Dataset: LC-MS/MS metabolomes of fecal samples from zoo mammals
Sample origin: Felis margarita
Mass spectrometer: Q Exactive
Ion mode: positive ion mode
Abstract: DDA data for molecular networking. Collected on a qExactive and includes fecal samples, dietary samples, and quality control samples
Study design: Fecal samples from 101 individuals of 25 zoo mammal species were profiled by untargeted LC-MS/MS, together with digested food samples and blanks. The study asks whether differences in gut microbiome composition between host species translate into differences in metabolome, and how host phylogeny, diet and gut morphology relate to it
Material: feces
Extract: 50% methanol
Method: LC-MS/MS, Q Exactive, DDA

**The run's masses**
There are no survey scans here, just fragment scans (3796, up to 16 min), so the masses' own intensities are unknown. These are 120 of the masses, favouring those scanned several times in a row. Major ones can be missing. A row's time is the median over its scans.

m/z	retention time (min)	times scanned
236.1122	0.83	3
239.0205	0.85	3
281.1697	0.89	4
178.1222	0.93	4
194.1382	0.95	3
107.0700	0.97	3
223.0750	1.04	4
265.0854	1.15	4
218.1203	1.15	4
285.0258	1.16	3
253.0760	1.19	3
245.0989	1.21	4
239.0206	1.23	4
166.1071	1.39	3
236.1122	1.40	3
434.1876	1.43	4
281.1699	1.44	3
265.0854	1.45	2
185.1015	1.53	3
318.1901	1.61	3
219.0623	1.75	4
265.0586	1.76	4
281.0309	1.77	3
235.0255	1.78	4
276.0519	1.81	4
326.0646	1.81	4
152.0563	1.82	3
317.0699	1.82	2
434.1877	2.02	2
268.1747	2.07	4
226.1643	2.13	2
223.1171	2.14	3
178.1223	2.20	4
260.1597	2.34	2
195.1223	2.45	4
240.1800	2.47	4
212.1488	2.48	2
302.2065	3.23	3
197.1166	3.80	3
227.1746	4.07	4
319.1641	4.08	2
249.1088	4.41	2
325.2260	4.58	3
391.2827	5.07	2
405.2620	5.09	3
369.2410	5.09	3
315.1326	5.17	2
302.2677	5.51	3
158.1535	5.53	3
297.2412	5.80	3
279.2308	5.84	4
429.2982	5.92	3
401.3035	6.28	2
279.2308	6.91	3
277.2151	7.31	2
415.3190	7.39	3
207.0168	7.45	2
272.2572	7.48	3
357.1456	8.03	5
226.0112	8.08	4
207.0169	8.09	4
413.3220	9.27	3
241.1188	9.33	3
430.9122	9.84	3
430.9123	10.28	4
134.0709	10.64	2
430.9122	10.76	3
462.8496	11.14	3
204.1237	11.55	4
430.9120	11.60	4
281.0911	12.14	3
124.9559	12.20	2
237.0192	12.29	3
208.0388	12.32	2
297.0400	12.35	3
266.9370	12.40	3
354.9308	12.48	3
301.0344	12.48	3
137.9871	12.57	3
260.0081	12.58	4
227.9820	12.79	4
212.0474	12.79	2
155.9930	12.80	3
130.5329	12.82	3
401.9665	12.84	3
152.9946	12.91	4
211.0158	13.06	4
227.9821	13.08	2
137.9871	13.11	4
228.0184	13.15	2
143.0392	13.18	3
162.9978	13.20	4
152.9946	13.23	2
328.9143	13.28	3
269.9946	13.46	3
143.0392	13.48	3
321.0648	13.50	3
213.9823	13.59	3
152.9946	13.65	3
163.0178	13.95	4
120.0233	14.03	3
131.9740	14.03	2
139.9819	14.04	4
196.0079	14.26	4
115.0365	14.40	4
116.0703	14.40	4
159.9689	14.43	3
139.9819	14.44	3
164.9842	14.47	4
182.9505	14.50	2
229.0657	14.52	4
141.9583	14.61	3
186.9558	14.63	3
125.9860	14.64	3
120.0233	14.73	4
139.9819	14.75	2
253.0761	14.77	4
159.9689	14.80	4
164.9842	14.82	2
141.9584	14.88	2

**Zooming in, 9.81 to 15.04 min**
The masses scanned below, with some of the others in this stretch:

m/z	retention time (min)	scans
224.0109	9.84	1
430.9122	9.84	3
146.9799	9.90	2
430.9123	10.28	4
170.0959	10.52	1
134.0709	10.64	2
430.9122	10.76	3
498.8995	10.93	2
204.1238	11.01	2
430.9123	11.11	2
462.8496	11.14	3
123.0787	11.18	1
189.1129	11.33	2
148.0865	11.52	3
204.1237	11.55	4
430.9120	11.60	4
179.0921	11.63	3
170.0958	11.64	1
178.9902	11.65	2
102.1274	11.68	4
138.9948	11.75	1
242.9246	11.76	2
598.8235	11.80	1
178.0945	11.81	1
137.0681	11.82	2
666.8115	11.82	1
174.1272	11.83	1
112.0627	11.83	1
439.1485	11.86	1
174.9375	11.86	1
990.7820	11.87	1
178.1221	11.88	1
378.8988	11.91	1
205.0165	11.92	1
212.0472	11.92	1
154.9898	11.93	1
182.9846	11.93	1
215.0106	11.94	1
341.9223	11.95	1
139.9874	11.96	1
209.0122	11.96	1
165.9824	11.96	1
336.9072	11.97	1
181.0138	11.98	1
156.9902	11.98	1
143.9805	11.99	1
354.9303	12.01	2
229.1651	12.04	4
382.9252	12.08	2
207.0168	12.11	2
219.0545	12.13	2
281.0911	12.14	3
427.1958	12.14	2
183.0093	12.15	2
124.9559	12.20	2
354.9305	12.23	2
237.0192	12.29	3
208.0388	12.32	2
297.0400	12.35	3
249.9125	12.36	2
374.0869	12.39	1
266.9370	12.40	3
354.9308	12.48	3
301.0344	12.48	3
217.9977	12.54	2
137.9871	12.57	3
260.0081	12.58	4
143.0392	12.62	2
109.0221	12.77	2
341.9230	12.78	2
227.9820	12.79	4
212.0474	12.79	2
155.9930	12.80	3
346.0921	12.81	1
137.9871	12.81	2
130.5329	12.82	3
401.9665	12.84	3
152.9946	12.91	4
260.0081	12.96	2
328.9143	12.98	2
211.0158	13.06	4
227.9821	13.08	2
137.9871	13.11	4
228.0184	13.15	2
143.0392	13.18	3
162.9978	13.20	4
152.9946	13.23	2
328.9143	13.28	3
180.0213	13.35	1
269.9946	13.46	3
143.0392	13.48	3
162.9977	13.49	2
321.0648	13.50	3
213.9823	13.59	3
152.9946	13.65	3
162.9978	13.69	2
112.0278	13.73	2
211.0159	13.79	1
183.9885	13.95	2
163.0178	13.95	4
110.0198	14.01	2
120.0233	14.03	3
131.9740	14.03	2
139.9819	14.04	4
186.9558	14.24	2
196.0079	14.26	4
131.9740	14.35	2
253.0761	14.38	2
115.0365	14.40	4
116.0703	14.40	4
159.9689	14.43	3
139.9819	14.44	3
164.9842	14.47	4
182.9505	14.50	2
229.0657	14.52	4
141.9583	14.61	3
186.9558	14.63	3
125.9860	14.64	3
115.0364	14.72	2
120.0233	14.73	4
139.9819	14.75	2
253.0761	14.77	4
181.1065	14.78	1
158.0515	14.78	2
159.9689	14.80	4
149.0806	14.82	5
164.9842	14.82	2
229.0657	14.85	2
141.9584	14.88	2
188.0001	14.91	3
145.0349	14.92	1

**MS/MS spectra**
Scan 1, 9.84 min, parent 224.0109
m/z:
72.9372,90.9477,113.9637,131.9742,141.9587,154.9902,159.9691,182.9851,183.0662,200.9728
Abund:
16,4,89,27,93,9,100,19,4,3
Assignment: Reads as inorganic or metal-containing ion.

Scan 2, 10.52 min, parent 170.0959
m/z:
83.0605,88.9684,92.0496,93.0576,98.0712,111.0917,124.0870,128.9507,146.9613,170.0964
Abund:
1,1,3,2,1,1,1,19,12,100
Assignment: The ion is C12H12N+.

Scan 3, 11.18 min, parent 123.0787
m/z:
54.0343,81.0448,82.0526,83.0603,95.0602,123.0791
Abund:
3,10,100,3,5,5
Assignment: By mass alone: 95.0602 C5H7N2+, 81.0448 C4H5N2+.

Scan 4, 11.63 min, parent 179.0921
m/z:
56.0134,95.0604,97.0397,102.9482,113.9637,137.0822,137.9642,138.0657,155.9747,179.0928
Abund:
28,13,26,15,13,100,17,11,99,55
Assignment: Reads as inorganic or metal-containing ion. This scan alone may not settle the call.

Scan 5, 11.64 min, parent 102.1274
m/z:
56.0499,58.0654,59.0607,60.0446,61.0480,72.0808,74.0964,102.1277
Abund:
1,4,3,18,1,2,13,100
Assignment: The ion is C6H16N+.

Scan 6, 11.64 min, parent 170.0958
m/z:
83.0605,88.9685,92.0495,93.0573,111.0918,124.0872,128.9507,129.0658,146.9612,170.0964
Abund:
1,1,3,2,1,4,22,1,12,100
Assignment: The ion is C12H12N+.

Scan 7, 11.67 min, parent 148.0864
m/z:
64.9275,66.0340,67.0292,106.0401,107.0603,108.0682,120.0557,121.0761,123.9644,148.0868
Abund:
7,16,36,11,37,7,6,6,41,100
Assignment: The ion is C8H10N3+.
Peak assignments:
m/z 148.0868 precursor
m/z 121.0761 C7H9N2+ (loss of HCN)
m/z 120.0557 C6H6N3+ (loss of C2H4)
m/z 108.0682 C6H8N2+•
m/z 107.0603 C6H7N2+ (loss of C2H3N)
m/z 106.0401 C5H4N3+ (loss of C3H6)
m/z 67.0292 C3H3N2+ (loss of C5H7N)
m/z 66.0340 C4H4N+ (loss of C4H6N2)

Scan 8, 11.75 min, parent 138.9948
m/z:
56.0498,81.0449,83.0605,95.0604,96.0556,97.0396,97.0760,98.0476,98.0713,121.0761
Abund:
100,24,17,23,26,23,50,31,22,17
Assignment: Reads as inorganic or metal-containing ion. This scan alone may not settle the call.

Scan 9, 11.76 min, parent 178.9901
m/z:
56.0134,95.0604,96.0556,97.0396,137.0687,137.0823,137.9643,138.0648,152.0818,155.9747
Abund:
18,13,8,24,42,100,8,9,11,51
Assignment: Not annotated.

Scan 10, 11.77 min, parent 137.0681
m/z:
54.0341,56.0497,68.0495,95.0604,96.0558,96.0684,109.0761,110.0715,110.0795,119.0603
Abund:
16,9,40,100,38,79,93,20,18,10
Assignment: By mass alone: 96.0558 C4H6N3+, 95.0604 C5H7N2+, 68.0495 C4H6N+, 56.0497 C3H6N+, 54.0341 C3H4N+.

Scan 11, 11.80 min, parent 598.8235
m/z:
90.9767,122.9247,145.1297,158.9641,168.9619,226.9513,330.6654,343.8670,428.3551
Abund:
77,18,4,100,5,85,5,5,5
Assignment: Reads as inorganic or metal-containing ion. This scan alone may not settle the call.

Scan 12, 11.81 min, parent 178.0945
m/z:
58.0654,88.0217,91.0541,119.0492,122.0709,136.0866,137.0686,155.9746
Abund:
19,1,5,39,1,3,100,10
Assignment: Tentative composition C7H13N3NaO+. This scan alone may not settle the call.
Peak assignments:
m/z 137.0686 C5H10N2NaO+ (loss of C2H3N)
m/z 58.0654 C3H8N+

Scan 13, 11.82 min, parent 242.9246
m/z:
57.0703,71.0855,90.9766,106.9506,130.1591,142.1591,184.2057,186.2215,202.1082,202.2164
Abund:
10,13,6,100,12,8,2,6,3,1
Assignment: Probably not a sample metabolite as such: salt cluster ion, C3HO4F3Na2K+.

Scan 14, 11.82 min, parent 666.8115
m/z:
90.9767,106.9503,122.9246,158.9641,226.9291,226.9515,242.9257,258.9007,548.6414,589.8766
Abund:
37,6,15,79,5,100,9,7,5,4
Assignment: Reads as inorganic or metal-containing ion.

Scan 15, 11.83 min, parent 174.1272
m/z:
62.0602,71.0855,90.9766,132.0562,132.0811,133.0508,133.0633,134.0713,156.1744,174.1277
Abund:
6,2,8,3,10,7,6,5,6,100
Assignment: Tentative composition C12H16N+.

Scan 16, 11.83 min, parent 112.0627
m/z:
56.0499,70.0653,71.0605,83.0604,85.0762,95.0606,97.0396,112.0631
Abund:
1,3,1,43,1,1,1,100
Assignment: By mass alone: 83.0604 C4H7N2+, 70.0653 C4H8N+.

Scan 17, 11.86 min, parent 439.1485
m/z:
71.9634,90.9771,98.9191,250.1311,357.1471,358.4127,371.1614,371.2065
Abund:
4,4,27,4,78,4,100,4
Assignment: Formula candidates: C26H24NaO5+, score 0.15.

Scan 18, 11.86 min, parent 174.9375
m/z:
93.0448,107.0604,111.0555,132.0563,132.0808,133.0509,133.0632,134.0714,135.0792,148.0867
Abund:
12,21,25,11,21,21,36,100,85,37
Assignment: No confident match or formula.

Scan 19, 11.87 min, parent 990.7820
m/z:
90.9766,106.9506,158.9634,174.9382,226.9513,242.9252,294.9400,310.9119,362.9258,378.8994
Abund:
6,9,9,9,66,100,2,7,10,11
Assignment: Probably not a sample metabolite as such: salt cluster ion, C14H14O28Na14K+.

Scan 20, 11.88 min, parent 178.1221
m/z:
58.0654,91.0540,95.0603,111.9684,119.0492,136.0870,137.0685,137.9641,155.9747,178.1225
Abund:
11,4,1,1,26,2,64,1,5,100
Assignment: Ion C11H16NO+, likely [M]+ of C11H16NO; structure open.

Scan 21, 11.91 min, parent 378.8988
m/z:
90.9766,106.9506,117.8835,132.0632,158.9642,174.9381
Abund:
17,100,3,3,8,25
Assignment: Reads as inorganic or metal-containing ion.

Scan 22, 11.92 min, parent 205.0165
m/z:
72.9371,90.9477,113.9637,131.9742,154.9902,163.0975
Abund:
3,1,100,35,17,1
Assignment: Reads as inorganic or metal-containing ion.

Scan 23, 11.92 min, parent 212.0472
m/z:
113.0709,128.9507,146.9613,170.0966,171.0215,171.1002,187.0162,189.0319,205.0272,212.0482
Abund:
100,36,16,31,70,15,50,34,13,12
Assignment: Probably not a sample metabolite as such: iron adduct ion, FeC7H14N3O+.

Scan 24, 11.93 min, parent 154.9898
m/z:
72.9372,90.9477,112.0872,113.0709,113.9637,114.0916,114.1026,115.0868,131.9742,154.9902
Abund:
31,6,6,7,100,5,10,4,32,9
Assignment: Probably not a sample metabolite as such: iron adduct ion, FeC4H7N2O+.

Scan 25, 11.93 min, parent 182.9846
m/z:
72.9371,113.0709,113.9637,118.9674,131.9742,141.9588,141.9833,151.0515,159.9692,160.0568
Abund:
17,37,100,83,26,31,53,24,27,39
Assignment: Reads as inorganic or metal-containing ion.

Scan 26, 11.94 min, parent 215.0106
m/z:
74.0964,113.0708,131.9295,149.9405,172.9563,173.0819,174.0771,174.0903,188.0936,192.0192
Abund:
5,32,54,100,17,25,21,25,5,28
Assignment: Reads as inorganic or metal-containing ion.

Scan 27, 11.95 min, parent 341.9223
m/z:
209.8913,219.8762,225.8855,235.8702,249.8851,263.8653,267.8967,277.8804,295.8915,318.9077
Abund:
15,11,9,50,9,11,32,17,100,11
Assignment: Reads as inorganic or metal-containing ion.

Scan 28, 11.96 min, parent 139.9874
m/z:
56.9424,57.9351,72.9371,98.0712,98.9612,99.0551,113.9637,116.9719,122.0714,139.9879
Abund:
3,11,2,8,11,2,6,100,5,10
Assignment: Probably not a sample metabolite as such: nickel adduct ion, NiC4H6N2+.

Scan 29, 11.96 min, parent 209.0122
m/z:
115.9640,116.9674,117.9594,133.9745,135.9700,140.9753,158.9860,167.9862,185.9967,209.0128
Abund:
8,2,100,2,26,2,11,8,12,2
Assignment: Reads as inorganic or metal-containing ion.

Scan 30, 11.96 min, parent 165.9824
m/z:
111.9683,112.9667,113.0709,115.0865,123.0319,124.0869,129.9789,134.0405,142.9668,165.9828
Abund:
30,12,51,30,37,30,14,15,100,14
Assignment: Reads as inorganic or metal-containing ion. This scan alone may not settle the call.

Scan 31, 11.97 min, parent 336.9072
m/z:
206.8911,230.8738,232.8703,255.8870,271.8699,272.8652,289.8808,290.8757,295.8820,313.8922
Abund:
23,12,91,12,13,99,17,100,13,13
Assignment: Reads as inorganic or metal-containing ion.

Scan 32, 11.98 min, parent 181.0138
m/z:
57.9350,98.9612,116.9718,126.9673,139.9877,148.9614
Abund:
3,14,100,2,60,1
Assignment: Reads as inorganic or metal-containing ion.

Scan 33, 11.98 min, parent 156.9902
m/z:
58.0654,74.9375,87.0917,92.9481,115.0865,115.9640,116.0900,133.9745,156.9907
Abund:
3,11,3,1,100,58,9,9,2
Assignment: Reads as inorganic or metal-containing ion. This scan alone may not settle the call.

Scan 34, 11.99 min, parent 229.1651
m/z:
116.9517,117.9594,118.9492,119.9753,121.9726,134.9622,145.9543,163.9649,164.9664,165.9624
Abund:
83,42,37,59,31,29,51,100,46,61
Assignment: Reads as inorganic or metal-containing ion.

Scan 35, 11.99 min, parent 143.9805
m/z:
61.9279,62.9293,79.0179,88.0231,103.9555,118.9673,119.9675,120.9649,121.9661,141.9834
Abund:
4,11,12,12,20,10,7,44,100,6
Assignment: Reads as inorganic or metal-containing ion.

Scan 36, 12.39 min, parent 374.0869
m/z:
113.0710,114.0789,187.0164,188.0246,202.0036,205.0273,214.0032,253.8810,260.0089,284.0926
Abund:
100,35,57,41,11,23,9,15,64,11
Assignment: By mass alone: 113.0710 C5H9N2O+.

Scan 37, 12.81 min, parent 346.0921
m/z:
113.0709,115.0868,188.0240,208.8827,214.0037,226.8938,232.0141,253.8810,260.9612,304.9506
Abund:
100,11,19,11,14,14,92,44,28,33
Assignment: By mass alone: 115.0868 C5H11N2O+, 113.0709 C5H9N2O+.

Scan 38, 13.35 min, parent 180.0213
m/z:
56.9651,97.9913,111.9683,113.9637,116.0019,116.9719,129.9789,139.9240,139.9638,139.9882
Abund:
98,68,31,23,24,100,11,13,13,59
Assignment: Reads as inorganic or metal-containing ion. This scan alone may not settle the call.

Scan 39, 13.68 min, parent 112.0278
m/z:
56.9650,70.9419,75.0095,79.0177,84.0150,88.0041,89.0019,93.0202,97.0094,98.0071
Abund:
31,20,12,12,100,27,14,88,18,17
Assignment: No confident match or formula.

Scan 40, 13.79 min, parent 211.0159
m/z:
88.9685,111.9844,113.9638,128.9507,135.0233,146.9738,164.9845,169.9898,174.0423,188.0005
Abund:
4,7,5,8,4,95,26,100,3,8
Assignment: Reads as inorganic or metal-containing ion. This scan alone may not settle the call.

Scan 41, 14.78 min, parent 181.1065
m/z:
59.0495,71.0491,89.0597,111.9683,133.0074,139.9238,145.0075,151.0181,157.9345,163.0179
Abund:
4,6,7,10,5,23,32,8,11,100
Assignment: Tentative composition C7H17O5+. The call may need more than this one scan. Some main peaks are unassigned, so the spectrum may be mixed.

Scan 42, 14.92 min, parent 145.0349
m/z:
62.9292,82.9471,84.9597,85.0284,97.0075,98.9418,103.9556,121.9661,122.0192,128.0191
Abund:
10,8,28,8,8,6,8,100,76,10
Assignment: Unknown.

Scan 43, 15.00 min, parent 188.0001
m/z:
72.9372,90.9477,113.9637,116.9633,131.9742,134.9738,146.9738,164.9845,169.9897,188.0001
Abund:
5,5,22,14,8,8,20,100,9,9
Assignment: Reads as inorganic or metal-containing ion.

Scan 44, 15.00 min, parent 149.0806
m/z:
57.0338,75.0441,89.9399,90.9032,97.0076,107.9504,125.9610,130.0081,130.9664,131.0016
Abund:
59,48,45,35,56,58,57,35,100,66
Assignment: Tentative composition C6H13O4+. Some main peaks are unassigned, so the spectrum may be mixed.

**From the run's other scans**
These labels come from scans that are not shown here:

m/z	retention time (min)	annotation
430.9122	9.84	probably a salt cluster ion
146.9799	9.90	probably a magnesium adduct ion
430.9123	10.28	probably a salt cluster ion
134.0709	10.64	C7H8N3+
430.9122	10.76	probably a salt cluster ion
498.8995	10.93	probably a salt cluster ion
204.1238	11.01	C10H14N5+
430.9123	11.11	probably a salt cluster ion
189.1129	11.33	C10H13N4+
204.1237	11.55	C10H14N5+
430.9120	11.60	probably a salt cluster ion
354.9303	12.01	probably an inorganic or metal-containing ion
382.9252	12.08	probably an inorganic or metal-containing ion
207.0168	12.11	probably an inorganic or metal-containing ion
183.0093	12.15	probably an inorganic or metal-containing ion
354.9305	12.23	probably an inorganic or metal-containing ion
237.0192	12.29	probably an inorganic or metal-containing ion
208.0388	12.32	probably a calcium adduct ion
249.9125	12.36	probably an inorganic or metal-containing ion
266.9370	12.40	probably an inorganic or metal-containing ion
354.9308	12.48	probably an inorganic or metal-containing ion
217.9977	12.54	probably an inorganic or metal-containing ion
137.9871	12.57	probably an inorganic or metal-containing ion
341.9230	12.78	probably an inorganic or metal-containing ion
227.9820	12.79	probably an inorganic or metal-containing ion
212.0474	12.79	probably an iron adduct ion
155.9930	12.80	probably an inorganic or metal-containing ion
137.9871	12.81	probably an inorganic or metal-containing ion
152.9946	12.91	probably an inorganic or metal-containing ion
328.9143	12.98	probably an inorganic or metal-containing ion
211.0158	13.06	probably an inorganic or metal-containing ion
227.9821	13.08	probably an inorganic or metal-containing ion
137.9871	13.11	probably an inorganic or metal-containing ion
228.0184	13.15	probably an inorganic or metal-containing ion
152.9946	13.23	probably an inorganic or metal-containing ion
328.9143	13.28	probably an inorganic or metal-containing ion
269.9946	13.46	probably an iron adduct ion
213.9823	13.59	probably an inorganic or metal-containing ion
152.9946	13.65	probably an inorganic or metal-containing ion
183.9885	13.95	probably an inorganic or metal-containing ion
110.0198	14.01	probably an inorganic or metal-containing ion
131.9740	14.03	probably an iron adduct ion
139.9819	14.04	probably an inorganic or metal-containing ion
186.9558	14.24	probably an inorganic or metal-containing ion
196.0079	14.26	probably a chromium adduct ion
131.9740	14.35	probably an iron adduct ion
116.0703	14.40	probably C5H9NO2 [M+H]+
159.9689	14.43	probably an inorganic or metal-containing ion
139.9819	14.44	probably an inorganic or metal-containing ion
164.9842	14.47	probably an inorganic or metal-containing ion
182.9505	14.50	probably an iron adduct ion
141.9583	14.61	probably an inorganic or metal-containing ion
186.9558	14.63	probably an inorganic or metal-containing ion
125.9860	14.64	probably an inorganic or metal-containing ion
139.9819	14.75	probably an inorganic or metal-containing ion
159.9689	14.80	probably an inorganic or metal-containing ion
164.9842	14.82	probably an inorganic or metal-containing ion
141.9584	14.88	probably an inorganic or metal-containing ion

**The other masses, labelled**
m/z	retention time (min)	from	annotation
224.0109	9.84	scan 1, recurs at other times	probably an inorganic or metal-containing ion (perhaps background, or a peak's tail)
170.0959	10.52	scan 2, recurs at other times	probably C12H12N+ (perhaps background, or a peak's tail)
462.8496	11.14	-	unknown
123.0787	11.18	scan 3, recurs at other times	unknown (perhaps background, or a peak's tail)
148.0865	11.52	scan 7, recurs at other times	C8H10N3+ (perhaps background, or a peak's tail)
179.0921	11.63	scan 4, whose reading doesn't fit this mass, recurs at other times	unknown (perhaps background, or a peak's tail)
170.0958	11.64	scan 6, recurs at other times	probably C12H12N+ (perhaps background, or a peak's tail)
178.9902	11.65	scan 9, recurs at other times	unknown (perhaps background, or a peak's tail)
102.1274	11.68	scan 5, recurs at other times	probably C6H16N+ (perhaps background, or a peak's tail)
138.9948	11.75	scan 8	probably an inorganic or metal-containing ion
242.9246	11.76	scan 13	probably a salt cluster ion
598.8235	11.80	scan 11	probably an inorganic or metal-containing ion
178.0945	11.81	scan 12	tentatively C7H13N3NaO+
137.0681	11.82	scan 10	unknown
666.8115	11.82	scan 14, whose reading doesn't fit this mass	unknown
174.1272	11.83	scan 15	tentatively C12H16N+
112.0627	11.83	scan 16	unknown
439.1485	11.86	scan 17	unknown
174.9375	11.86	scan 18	unknown
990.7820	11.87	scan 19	probably a salt cluster ion
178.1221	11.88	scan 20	probably C11H16NO [M]+
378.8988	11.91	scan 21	probably an inorganic or metal-containing ion
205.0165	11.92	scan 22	probably an inorganic or metal-containing ion
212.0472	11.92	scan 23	probably an iron adduct ion
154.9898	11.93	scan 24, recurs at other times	probably an iron adduct ion (perhaps background, or a peak's tail)
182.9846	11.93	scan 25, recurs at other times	probably an inorganic or metal-containing ion (perhaps background, or a peak's tail)
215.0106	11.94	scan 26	probably an inorganic or metal-containing ion
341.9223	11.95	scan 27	probably an inorganic or metal-containing ion
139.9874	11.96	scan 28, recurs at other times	probably a nickel adduct ion (perhaps background, or a peak's tail)
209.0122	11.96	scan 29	probably an inorganic or metal-containing ion
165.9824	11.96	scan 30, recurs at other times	probably an inorganic or metal-containing ion (perhaps background, or a peak's tail)
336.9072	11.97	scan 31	probably an inorganic or metal-containing ion
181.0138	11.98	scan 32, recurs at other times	probably an inorganic or metal-containing ion (perhaps background, or a peak's tail)
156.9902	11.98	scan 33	probably an inorganic or metal-containing ion
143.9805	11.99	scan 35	probably an inorganic or metal-containing ion
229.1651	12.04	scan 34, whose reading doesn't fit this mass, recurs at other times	unknown (perhaps background, or a peak's tail)
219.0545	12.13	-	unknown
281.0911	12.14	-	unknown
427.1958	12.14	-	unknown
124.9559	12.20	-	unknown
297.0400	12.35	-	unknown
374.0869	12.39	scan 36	unknown
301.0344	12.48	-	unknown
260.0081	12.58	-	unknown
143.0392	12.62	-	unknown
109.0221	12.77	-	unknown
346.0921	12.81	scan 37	unknown
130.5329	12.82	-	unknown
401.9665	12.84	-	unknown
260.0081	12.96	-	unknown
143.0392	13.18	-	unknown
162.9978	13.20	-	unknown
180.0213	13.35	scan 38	probably an inorganic or metal-containing ion
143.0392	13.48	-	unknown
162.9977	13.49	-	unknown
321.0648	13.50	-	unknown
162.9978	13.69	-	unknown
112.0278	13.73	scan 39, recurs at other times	unknown (perhaps background, or a peak's tail)
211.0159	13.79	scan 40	probably an inorganic or metal-containing ion
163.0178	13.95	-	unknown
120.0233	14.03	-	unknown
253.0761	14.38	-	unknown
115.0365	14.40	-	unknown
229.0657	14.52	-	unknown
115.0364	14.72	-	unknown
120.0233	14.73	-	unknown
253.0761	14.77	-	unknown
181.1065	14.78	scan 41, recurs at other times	tentatively C7H17O5+ (the spectrum may be mixed) (perhaps background, or a peak's tail)
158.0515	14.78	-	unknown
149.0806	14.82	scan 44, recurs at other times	tentatively C6H13O4+ (the spectrum may be mixed) (perhaps background, or a peak's tail)
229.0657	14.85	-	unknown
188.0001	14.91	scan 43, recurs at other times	probably an inorganic or metal-containing ion (perhaps background, or a peak's tail)
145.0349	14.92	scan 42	unknown